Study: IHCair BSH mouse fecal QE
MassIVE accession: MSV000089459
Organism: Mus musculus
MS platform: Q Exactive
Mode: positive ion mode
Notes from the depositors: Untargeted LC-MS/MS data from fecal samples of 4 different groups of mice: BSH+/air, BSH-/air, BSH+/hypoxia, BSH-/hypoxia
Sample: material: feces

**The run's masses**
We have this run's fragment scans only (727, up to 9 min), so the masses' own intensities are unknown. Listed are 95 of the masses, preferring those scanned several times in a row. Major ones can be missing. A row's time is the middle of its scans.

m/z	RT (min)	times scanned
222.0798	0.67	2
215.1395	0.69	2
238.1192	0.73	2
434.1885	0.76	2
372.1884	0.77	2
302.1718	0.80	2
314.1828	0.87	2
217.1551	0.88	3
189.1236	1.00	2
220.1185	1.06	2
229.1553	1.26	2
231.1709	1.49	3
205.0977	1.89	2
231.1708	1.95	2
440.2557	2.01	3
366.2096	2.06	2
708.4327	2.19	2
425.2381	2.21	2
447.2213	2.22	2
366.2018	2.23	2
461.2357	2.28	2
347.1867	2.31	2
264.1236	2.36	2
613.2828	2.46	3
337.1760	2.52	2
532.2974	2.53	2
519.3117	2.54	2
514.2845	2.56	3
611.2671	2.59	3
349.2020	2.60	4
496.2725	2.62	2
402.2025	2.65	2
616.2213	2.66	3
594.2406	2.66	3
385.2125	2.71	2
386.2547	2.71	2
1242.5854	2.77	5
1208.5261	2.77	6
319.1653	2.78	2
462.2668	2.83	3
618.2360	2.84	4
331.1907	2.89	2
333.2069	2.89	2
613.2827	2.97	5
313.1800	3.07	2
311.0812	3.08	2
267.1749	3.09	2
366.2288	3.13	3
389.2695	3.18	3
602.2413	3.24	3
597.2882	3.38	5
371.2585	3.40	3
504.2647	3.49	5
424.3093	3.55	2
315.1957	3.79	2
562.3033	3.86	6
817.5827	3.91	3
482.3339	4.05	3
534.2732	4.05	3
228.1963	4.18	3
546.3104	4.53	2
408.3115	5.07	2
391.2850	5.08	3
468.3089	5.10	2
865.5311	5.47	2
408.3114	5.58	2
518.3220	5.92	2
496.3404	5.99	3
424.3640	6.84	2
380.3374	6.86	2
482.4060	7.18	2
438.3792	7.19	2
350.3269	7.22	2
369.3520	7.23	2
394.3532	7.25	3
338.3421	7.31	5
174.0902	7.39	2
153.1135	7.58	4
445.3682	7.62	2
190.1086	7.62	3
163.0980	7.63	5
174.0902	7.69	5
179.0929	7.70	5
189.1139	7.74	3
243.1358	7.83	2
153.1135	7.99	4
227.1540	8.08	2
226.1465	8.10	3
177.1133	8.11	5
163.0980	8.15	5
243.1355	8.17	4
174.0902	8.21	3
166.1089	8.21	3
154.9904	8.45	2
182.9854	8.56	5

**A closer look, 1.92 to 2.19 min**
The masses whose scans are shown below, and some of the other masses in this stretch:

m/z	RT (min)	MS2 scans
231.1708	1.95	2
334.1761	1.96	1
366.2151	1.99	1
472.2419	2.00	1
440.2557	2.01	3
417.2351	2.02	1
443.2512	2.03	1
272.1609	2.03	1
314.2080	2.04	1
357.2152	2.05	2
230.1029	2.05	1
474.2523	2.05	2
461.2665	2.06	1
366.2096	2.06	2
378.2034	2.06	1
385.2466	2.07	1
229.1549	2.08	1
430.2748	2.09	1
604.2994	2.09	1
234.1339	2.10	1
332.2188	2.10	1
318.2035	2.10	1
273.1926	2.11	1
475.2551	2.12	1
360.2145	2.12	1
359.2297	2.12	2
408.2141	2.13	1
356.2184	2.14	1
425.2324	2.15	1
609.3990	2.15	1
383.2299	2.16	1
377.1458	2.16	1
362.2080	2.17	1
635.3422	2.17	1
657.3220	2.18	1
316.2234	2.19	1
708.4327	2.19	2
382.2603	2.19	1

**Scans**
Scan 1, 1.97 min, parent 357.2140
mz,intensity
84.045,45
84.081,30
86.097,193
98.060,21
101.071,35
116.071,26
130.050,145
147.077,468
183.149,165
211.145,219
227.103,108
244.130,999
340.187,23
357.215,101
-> Tentatively Ile-Pro-Gln, CCC(C)C(N)C(=O)N1CCCC1C(=O)NC(CCC(N)=O)C(=O)O or a related isomer (C16H28N4O5, [M+H]+). Estimated probability 0.51.
Annotated peaks: 357.215 = C16H29N4O5+ precursor; 244.130 = C10H18N3O4+ (loss of C6H11NO); 227.103 = C10H15N2O4+ (loss of C6H14N2O); 211.145 = C11H19N2O2+ (loss of C5H10N2O3); 183.149 = C10H19N2O+ (loss of C6H10N2O4); 147.077 = C5H11N2O3+; 130.050 = C5H8NO3+; 86.097 = C5H12N+; 84.045 = C4H6NO+
Ranked candidates for C16H28N4O5 [M+H]+: 0.12 Ile-Pro-Gln, CCC(C)C(N)C(=O)N1CCCC1C(=O)NC(CCC(N)=O)C(=O)O; 0.12 Leu-Pro-Gln, CC(C)CC(N)C(=O)N1CCCC1C(=O)NC(CCC(N)=O)C(=O)O; 0.76 other

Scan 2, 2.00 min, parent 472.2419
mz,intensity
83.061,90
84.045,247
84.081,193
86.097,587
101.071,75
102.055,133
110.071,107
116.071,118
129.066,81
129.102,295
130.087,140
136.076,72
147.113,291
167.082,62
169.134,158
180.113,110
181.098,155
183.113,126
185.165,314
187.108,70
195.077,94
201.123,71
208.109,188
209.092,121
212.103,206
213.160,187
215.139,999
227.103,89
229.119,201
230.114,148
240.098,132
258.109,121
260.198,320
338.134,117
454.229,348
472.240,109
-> Fragments with one fitting formula: 169.134 C9H17N2O+, 147.113 C6H15N2O2+, 136.076 C8H10NO+, 130.087 C6H12NO2+, 129.102 C6H13N2O+, 129.066 C5H9N2O2+, 116.071 C5H10NO2+, 110.071 C5H8N3+, 102.055 C4H8NO2+, 101.071 C4H9N2O+, 86.097 C5H12N+, 84.081 C5H10N+, 84.045 C4H6NO+, 83.061 C4H7N2+. Often a marker: 86.097 (leucine or isoleucine immonium), 84.081 (lysine or pipecolate immonium), 84.045 (glutamate or glutamine fragment); isomers are possible. Formula candidates: C20H34N5O8+ 0.20. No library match.

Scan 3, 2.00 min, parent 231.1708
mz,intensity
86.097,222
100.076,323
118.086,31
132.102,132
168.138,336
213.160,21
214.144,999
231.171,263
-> Tentatively 2-(5-aminopentanoylamino)-4-methylpentanoic acid, CC(C)CC(NC(=O)CCCCN)C(=O)O or a related isomer (C11H22N2O3, [M+H]+). Estimated probability 0.64. Likely class: Carboxylic acids and derivatives.
Annotated peaks: 231.171 = C11H23N2O3+ precursor; 214.144 = C11H20NO3+ (loss of NH3); 168.138 = C10H18NO+ (loss of CH5NO2); 132.102 = C6H14NO2+ (loss of C5H9NO); 100.076 = C5H10NO+ (loss of C6H13NO2); 86.097 = C5H12N+ (loss of C6H11NO3)

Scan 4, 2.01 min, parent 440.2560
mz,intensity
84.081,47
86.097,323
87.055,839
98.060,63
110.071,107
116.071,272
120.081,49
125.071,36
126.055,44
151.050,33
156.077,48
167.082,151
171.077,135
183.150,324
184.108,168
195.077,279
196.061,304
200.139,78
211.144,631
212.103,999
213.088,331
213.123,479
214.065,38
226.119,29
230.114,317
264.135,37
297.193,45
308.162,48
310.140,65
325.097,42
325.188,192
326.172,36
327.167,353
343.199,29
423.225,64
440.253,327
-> Fragments with one fitting formula: 171.077 C7H11N2O3+, 167.082 C8H11N2O2+, 116.071 C5H10NO2+, 110.071 C5H8N3+, 98.060 C5H8NO+, 87.055 C3H7N2O+, 86.097 C5H12N+. Often a marker: 86.097 (leucine or isoleucine immonium); isomers are possible. No formula scored well. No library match.

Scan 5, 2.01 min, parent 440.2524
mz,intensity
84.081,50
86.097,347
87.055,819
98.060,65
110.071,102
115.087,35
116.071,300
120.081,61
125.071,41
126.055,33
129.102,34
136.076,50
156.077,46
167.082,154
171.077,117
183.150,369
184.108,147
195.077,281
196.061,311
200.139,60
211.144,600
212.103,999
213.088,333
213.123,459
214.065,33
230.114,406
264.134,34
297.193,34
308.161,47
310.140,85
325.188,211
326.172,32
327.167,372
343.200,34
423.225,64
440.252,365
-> Ion formula probably C20H34N5O6+. A better scan would help confirm this. Estimated probability 0.60.
Annotated peaks: 440.252 = C20H34N5O6+ precursor; 423.225 = C20H31N4O6+ (loss of NH3); 327.167 = C14H23N4O5+ (loss of C6H11NO); 325.188 = C15H25N4O4+ (loss of C5H9NO2); 310.140 = C14H20N3O5+ (loss of C6H14N2O); 308.161 = C15H22N3O4+ (loss of C5H12N2O2); 230.114 = C9H16N3O4+; 213.123 = C10H17N2O3+; 213.088 = C9H13N2O4+; 212.103 = C9H14N3O3+; 211.144 = C11H19N2O2+; 200.139 = C9H18N3O2+; 196.061 = C9H10NO4+; 195.077 = C9H11N2O3+; 184.108 = C8H14N3O2+; 183.150 = C10H19N2O+; 171.077 = C7H11N2O3+; 167.082 = C8H11N2O2+; 156.077 = C6H10N3O2+; 136.076 = C8H10NO+; 125.071 = C6H9N2O+; 120.081 = C8H10N+; 116.071 = C5H10NO2+; 110.071 = C5H8N3+; 98.060 = C5H8NO+; 87.055 = C3H7N2O+; 86.097 = C5H12N+; 84.081 = C5H10N+

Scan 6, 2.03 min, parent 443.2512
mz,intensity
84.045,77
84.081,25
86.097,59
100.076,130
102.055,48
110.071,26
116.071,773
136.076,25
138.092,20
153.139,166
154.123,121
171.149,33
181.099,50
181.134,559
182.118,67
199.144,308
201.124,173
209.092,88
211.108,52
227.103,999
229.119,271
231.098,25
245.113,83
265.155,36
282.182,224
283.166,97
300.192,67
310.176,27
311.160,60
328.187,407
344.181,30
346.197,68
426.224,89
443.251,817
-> Likely formula C20H34N4O7 ([M+H]+, ion C20H35N4O7+). Estimated probability 0.82. Likely class: Carboxylic acids and derivatives.
Annotated peaks: 443.251 = C20H35N4O7+ precursor; 426.224 = C20H32N3O7+ (loss of NH3); 346.197 = C15H28N3O6+ (loss of C5H7NO); 328.187 = C15H26N3O5+ (loss of C5H9NO2); 311.160 = C15H23N2O5+ (loss of C5H12N2O2); 300.192 = C14H26N3O4+ (loss of C6H9NO3); 283.166 = C14H23N2O4+ (loss of C6H12N2O3); 282.182 = C14H24N3O3+ (loss of C6H11NO4); 245.113 = C10H17N2O5+ (loss of C10H18N2O2); 229.119 = C10H17N2O4+; 227.103 = C10H15N2O4+; 211.108 = C10H15N2O3+; 209.092 = C10H13N2O3+; 201.124 = C9H17N2O3+; 199.144 = C10H19N2O2+; 182.118 = C10H16NO2+; 181.134 = C10H17N2O+; 154.123 = C9H16NO+; 153.139 = C9H17N2+; 116.071 = C5H10NO2+; 102.055 = C4H8NO2+; 100.076 = C5H10NO+; 86.097 = C5H12N+; 84.045 = C4H6NO+

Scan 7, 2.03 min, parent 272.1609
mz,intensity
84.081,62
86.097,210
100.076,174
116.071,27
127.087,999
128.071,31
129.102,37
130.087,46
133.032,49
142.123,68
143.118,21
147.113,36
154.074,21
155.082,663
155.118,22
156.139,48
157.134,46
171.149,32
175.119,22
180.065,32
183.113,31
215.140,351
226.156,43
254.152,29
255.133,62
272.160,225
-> Tentatively Gly-Pro-Val, CC(C)C(NC(=O)C1CCCN1C(=O)CN)C(=O)O or a related isomer (C12H21N3O4, [M+H]+). Estimated probability 0.52.
Annotated peaks: 272.160 = C12H22N3O4+ precursor; 255.133 = C12H19N2O4+ (loss of NH3); 226.156 = C11H20N3O2+ (loss of CH2O2); 215.140 = C10H19N2O3+ (loss of C2H3NO); 157.134 = C8H17N2O+ (loss of C4H5NO3); 156.139 = C9H18NO+ (loss of C3H4N2O3); 155.082 = C7H11N2O2+ (loss of C5H11NO2); 142.123 = C8H16NO+ (loss of C4H6N2O3); 130.087 = C6H12NO2+ (loss of C6H10N2O2); 127.087 = C6H11N2O+ (loss of C6H11NO3); 100.076 = C5H10NO+ (loss of C7H12N2O3); 86.097 = C5H12N+ (loss of C7H10N2O4); 84.081 = C5H10N+ (loss of C7H12N2O4)
Ranked candidates for C12H21N3O4 [M+H]+: 0.41 Gly-Pro-Val, CC(C)C(NC(=O)C1CCCN1C(=O)CN)C(=O)O; 0.59 other

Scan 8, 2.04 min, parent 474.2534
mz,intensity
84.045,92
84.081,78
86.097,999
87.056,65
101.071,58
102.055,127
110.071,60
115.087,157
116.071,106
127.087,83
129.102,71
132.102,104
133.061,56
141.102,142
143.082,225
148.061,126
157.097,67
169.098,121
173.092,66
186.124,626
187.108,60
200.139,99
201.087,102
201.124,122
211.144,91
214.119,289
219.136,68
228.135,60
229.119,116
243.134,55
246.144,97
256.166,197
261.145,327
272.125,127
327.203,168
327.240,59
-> Fragments with one fitting formula: 173.092 C7H13N2O3+, 157.097 C7H13N2O2+, 143.082 C6H11N2O2+, 127.087 C6H11N2O+, 116.071 C5H10NO2+, 115.087 C5H11N2O+, 110.071 C5H8N3+, 102.055 C4H8NO2+, 101.071 C4H9N2O+, 87.056 C3H7N2O+, 86.097 C5H12N+, 84.081 C5H10N+, 84.045 C4H6NO+. Often a marker: 86.097 (leucine or isoleucine immonium); isomers are possible. No formula scored well. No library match.

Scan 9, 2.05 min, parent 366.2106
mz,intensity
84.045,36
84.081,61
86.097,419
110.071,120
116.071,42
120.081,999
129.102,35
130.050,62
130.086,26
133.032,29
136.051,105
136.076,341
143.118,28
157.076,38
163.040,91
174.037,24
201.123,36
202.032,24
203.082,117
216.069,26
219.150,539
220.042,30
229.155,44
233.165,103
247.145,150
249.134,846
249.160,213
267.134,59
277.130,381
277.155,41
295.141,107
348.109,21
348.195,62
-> Ion formula probably C14H33NNaO8+. This ion alone may not settle the call. Estimated probability 0.84.
Annotated peaks: 249.134 = C11H21O6+; 136.076 = C8H10NO+; 130.050 = C5H8NO3+; 120.081 = C8H10N+; 116.071 = C5H10NO2+; 86.097 = C5H12N+; 84.081 = C5H10N+

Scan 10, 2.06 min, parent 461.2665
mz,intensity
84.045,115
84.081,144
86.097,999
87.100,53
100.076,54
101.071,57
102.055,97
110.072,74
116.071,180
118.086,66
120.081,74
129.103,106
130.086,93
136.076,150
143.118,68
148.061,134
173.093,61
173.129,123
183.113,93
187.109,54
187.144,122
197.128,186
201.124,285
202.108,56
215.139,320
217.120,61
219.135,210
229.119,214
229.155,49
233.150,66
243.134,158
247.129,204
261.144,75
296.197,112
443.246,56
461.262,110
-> Fragments with one fitting formula: 173.129 C8H17N2O2+, 173.093 C7H13N2O3+, 143.118 C7H15N2O+, 130.086 C6H12NO2+, 129.103 C6H13N2O+, 120.081 C8H10N+, 118.086 C5H12NO2+, 116.071 C5H10NO2+, 102.055 C4H8NO2+, 101.071 C4H9N2O+, 86.097 C5H12N+, 84.081 C5H10N+, 84.045 C4H6NO+. Often a marker: 86.097 (leucine or isoleucine immonium); isomers are possible. Formula candidates: C25H37N2O6+ 0.14. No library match.

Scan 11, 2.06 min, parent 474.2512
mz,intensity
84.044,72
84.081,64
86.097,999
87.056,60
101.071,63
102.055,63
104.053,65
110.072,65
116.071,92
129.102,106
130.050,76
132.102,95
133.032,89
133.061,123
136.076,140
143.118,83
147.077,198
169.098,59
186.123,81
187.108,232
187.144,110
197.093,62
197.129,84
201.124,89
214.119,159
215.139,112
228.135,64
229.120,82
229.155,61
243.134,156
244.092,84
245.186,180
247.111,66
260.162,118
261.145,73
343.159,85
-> Fragments with one fitting formula: 169.098 C8H13N2O2+, 147.077 C5H11N2O3+, 136.076 C8H10NO+, 132.102 C6H14NO2+, 130.050 C5H8NO3+, 129.102 C6H13N2O+, 116.071 C5H10NO2+, 102.055 C4H8NO2+, 101.071 C4H9N2O+, 87.056 C3H7N2O+, 86.097 C5H12N+, 84.081 C5H10N+, 84.044 C4H6NO+. Often a marker: 86.097 (leucine or isoleucine immonium); isomers are possible. No formula scored well. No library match.

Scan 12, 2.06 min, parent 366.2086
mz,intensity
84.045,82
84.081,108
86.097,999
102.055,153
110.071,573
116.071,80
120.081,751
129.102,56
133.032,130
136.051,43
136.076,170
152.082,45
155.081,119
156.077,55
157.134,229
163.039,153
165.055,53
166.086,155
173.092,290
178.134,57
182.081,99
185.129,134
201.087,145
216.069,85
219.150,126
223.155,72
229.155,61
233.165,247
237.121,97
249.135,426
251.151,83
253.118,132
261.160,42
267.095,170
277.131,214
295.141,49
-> Ion formula probably C14H33NNaO8+. This ion alone may not settle the call. Estimated probability 0.53.
Annotated peaks: 223.155 = C10H23O5+ (loss of C4H10NNaO3); 182.081 = C9H12NO3+; 166.086 = C9H12NO2+; 165.055 = C9H9O3+; 136.076 = C8H10NO+; 120.081 = C8H10N+; 116.071 = C5H10NO2+; 102.055 = C4H8NO2+; 86.097 = C5H12N+; 84.081 = C5H10N+; 84.045 = C4H6NO+

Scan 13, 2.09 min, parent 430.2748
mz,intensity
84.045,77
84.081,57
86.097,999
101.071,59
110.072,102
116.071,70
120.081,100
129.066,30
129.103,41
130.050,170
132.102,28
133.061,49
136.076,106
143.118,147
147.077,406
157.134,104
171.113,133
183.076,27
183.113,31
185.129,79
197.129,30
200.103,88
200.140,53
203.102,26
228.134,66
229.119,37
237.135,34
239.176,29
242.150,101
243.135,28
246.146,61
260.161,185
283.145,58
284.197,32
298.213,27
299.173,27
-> Fragments with one fitting formula: 171.113 C8H15N2O2+, 157.134 C8H17N2O+, 147.077 C5H11N2O3+, 143.118 C7H15N2O+, 136.076 C8H10NO+, 130.050 C5H8NO3+, 120.081 C8H10N+, 116.071 C5H10NO2+, 110.072 C5H8N3+, 101.071 C4H9N2O+, 86.097 C5H12N+, 84.081 C5H10N+, 84.045 C4H6NO+. Often a marker: 86.097 (leucine or isoleucine immonium); isomers are possible. No formula scored well. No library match.

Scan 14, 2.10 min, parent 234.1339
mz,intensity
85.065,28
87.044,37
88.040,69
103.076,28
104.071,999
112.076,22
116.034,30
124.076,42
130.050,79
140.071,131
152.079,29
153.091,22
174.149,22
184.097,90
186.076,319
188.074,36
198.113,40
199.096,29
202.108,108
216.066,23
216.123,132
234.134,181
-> [M+H]+ of C10H19NO5; best candidate, uncertain: Methyl pantothenate, COC(=O)CCNC(=O)C(O)C(C)(C)CO. Estimated probability 0.61. Likely class: Carboxylic acids and derivatives.
Annotated peaks: 234.134 = C10H20NO5+ precursor; 216.123 = C10H18NO4+ (loss of H2O); 202.108 = C9H16NO4+ (loss of CH4O); 186.076 = C8H12NO4+; 184.097 = C9H14NO3+; 140.071 = C7H10NO2+; 130.050 = C5H8NO3+ (loss of C5H12O2); 124.076 = C7H10NO+; 104.071 = C4H10NO2+ (loss of C6H10O3); 88.040 = C3H6NO2+ (loss of C7H14O3)
Ranked candidates for C10H19NO5 [M+H]+: 0.61 Methyl pantothenate, COC(=O)CCNC(=O)C(O)C(C)(C)CO; 0.39 other

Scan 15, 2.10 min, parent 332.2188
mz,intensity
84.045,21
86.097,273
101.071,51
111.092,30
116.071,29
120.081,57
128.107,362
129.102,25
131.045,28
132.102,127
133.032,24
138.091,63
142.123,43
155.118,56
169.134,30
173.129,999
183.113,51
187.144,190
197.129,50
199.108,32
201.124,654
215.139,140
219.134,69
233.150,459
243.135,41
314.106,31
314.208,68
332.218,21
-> Likely formula C15H29N3O5 ([M+H]+, ion C15H30N3O5+). Estimated probability 1.00. Likely class: Polypeptides.
Annotated peaks: 332.218 = C15H30N3O5+ precursor; 314.208 = C15H28N3O4+ (loss of H2O); 243.135 = C11H19N2O4+ (loss of C4H11NO); 233.150 = C10H21N2O4+ (loss of C5H9NO); 219.134 = C9H19N2O4+ (loss of C6H11NO); 215.139 = C10H19N2O3+ (loss of C5H11NO2); 201.124 = C9H17N2O3+ (loss of C6H13NO2); 197.129 = C10H17N2O2+ (loss of C5H13NO3); 187.144 = C9H19N2O2+ (loss of C6H11NO3); 183.113 = C9H15N2O2+ (loss of C6H15NO3); 173.129 = C8H17N2O2+ (loss of C7H13NO3); 155.118 = C8H15N2O+ (loss of C7H15NO4); 142.123 = C8H16NO+ (loss of C7H14N2O4); 138.091 = C8H12NO+ (loss of C7H18N2O4); 132.102 = C6H14NO2+; 128.107 = C7H14NO+; 120.081 = C8H10N+; 101.071 = C4H9N2O+; 86.097 = C5H12N+
Ranked candidates for C15H29N3O5 [M+H]+: 0.08 Val-Thr-Ile, CCC(C)C(NC(=O)C(NC(=O)C(N)C(C)C)C(C)O)C(=O)O; 0.06 Val-Thr-Leu, CC(C)CC(NC(=O)C(NC(=O)C(N)C(C)C)C(C)O)C(=O)O; 0.86 other

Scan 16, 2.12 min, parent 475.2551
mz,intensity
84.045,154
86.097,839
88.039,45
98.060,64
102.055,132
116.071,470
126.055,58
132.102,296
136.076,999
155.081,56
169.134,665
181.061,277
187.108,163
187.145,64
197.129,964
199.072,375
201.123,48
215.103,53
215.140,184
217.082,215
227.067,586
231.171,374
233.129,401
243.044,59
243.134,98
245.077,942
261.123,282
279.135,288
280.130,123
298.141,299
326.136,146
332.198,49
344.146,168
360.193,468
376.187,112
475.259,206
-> Likely formula C24H34N4O6 ([M+H]+, ion C24H35N4O6+). Estimated probability 0.83. Likely class: Polypeptides. A better scan would help confirm this.
Annotated peaks: 475.259 = C24H35N4O6+ precursor; 376.187 = C19H26N3O5+ (loss of C5H9NO); 360.193 = C19H26N3O4+ (loss of C5H9NO2); 332.198 = C18H26N3O3+ (loss of C6H9NO3); 326.136 = C14H20N3O6+ (loss of C10H15N); 298.141 = C13H20N3O5+ (loss of C11H15NO); 280.130 = C13H18N3O4+ (loss of C11H17NO2); 279.135 = C14H19N2O4+ (loss of C10H16N2O2); 261.123 = C14H17N2O3+; 245.077 = C9H13N2O6+; 243.134 = C11H19N2O4+; 233.129 = C13H17N2O2+; 231.171 = C11H23N2O3+; 227.067 = C9H11N2O5+; 217.082 = C8H13N2O5+; 215.140 = C10H19N2O3+; 215.103 = C9H15N2O4+; 201.123 = C9H17N2O3+; 199.072 = C8H11N2O4+; 197.129 = C10H17N2O2+; 187.145 = C9H19N2O2+; 187.108 = C8H15N2O3+; 181.061 = C8H9N2O3+; 169.134 = C9H17N2O+; 155.081 = C7H11N2O2+; 136.076 = C8H10NO+; 132.102 = C6H14NO2+; 126.055 = C6H8NO2+; 116.071 = C5H10NO2+; 102.055 = C4H8NO2+; 98.060 = C5H8NO+; 88.039 = C3H6NO2+; 86.097 = C5H12N+; 84.045 = C4H6NO+
Ranked candidates for C24H34N4O6 [M+H]+: 0.18 CC(C)C(N)C(=O)N1CCCC1C(=O)NC(Cc1ccc(O)cc1)C(=O)N1CCCC1C(=O)O (in silico); 0.82 other

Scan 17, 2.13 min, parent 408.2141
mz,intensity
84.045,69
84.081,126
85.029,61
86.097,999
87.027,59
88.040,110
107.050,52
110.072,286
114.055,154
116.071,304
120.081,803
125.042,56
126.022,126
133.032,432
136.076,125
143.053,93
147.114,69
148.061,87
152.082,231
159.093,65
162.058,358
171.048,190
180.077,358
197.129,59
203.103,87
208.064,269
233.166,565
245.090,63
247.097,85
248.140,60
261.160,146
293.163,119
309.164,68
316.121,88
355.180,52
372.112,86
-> Likely formula C20H29N3O6 ([M+H]+, ion C20H30N3O6+). Estimated probability 0.81.
Annotated peaks: 293.163 = C16H23NO4+•; 261.160 = C15H21N2O2+ (loss of C5H9NO4); 248.140 = C13H18N3O2+ (loss of C7H12O4); 247.097 = C14H15O4+ (loss of C6H15N3O2); 233.166 = C14H21N2O+ (loss of C6H9NO5); 208.064 = C13H8N2O+•; 203.103 = C8H15N2O4+; 197.129 = C10H17N2O2+; 180.077 = C8H10N3O2+; 159.093 = C10H11N2+; 152.082 = C7H10N3O+; 148.061 = C5H10NO4+; 136.076 = C8H10NO+; 120.081 = C8H10N+; 116.071 = C5H10NO2+; 114.055 = C5H8NO2+; 110.072 = C5H8N3+; 107.050 = C7H7O+; 88.040 = C3H6NO2+; 86.097 = C5H12N+; 85.029 = C4H5O2+; 84.081 = C5H10N+; 84.045 = C4H6NO+
Ranked candidates for C20H29N3O6 [M+H]+: 0.23 Leu-Phe-Glu, CC(C)CC(N)C(=O)NC(Cc1ccccc1)C(=O)NC(CCC(=O)O)C(=O)O; 0.11 Phe-Leu-Glu, CC(C)CC(NC(=O)C(N)Cc1ccccc1)C(=O)NC(CCC(=O)O)C(=O)O; 0.06 Leu-Glu-Phe, CC(C)CC(N)C(=O)NC(CCC(=O)O)C(=O)NC(Cc1ccccc1)C(=O)O; 0.05 Phe-Ile-Glu, CCC(C)C(NC(=O)C(N)Cc1ccccc1)C(=O)NC(CCC(=O)O)C(=O)O; 0.55 other

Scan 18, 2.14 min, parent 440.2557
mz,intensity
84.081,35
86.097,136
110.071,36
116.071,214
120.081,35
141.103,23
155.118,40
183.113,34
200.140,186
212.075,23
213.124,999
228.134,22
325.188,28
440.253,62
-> Fragments with one fitting formula: 116.071 C5H10NO2+, 86.097 C5H12N+. Formula candidates: C25H34N3O4+ 0.26. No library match.

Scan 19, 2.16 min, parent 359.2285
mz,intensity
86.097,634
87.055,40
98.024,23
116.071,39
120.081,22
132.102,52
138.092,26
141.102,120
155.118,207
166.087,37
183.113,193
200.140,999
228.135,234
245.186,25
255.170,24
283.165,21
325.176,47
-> Tentatively Asn-Leu-Ile, CCC(C)C(NC(=O)C(CC(C)C)NC(=O)C(N)CC(N)=O)C(=O)O or a related isomer (C16H30N4O5, [M+H]+). Estimated probability 0.52. Likely class: Polypeptides.
Annotated peaks: 228.135 = C10H18N3O3+ (loss of C6H13NO2); 200.140 = C9H18N3O2+ (loss of C7H13NO3); 183.113 = C9H15N2O2+ (loss of C7H16N2O3); 155.118 = C8H15N2O+; 141.102 = C7H13N2O+; 132.102 = C6H14NO2+; 86.097 = C5H12N+

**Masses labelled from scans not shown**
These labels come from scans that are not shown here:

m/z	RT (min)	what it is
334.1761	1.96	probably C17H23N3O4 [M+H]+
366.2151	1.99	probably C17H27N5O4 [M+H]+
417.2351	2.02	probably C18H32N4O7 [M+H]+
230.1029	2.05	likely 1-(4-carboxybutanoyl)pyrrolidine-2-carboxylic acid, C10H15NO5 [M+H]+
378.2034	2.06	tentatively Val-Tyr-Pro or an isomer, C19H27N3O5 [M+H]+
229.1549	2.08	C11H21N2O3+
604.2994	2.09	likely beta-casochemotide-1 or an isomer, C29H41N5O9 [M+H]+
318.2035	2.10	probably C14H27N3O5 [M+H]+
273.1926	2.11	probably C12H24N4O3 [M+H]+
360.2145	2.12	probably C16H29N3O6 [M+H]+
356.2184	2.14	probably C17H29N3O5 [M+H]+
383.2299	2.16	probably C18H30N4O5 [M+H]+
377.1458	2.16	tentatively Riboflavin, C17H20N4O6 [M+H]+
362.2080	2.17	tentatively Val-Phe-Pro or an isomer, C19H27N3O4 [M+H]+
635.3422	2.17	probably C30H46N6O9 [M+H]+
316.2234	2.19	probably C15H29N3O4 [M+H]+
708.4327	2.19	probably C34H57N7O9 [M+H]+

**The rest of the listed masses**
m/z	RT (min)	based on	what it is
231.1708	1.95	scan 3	tentatively 2-(5-aminopentanoylamino)-4-methylpentanoic acid or an isomer, C11H22N2O3 [M+H]+
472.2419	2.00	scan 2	unknown
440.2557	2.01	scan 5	tentatively C20H34N5O6+
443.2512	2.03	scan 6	probably C20H34N4O7 [M+H]+
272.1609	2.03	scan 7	tentatively Gly-Pro-Val or an isomer, C12H21N3O4 [M+H]+
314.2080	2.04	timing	probably [M+H-H2O]+ of the molecule that gives 332.2188 (C15H29N3O5)
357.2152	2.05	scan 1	tentatively Ile-Pro-Gln or an isomer, C16H28N4O5 [M+H]+
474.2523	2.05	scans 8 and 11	unknown
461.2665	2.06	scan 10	unknown
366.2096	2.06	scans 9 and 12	tentatively C14H33NNaO8+
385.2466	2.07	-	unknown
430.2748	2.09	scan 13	unknown
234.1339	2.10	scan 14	tentatively Methyl pantothenate, C10H19NO5 [M+H]+
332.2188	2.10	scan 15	probably C15H29N3O5 [M+H]+
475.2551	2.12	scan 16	probably C24H34N4O6 [M+H]+
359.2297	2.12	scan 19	tentatively Asn-Leu-Ile or an isomer, C16H30N4O5 [M+H]+
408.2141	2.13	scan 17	probably C20H29N3O6 [M+H]+
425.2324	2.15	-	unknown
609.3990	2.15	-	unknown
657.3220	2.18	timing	probably [M+Na]+ of the molecule that gives 635.3422 (C30H46N6O9)
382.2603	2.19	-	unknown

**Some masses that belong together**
- At 2.10 min, 2 masses probably come from one molecule, C15H29N3O5: 332.2188 [M+H]+ and 314.2080 [M+H-H2O]+.
- At 2.17 min, 2 masses probably come from one molecule, C30H46N6O9: 635.3422 [M+H]+ and 657.3220 [M+Na]+.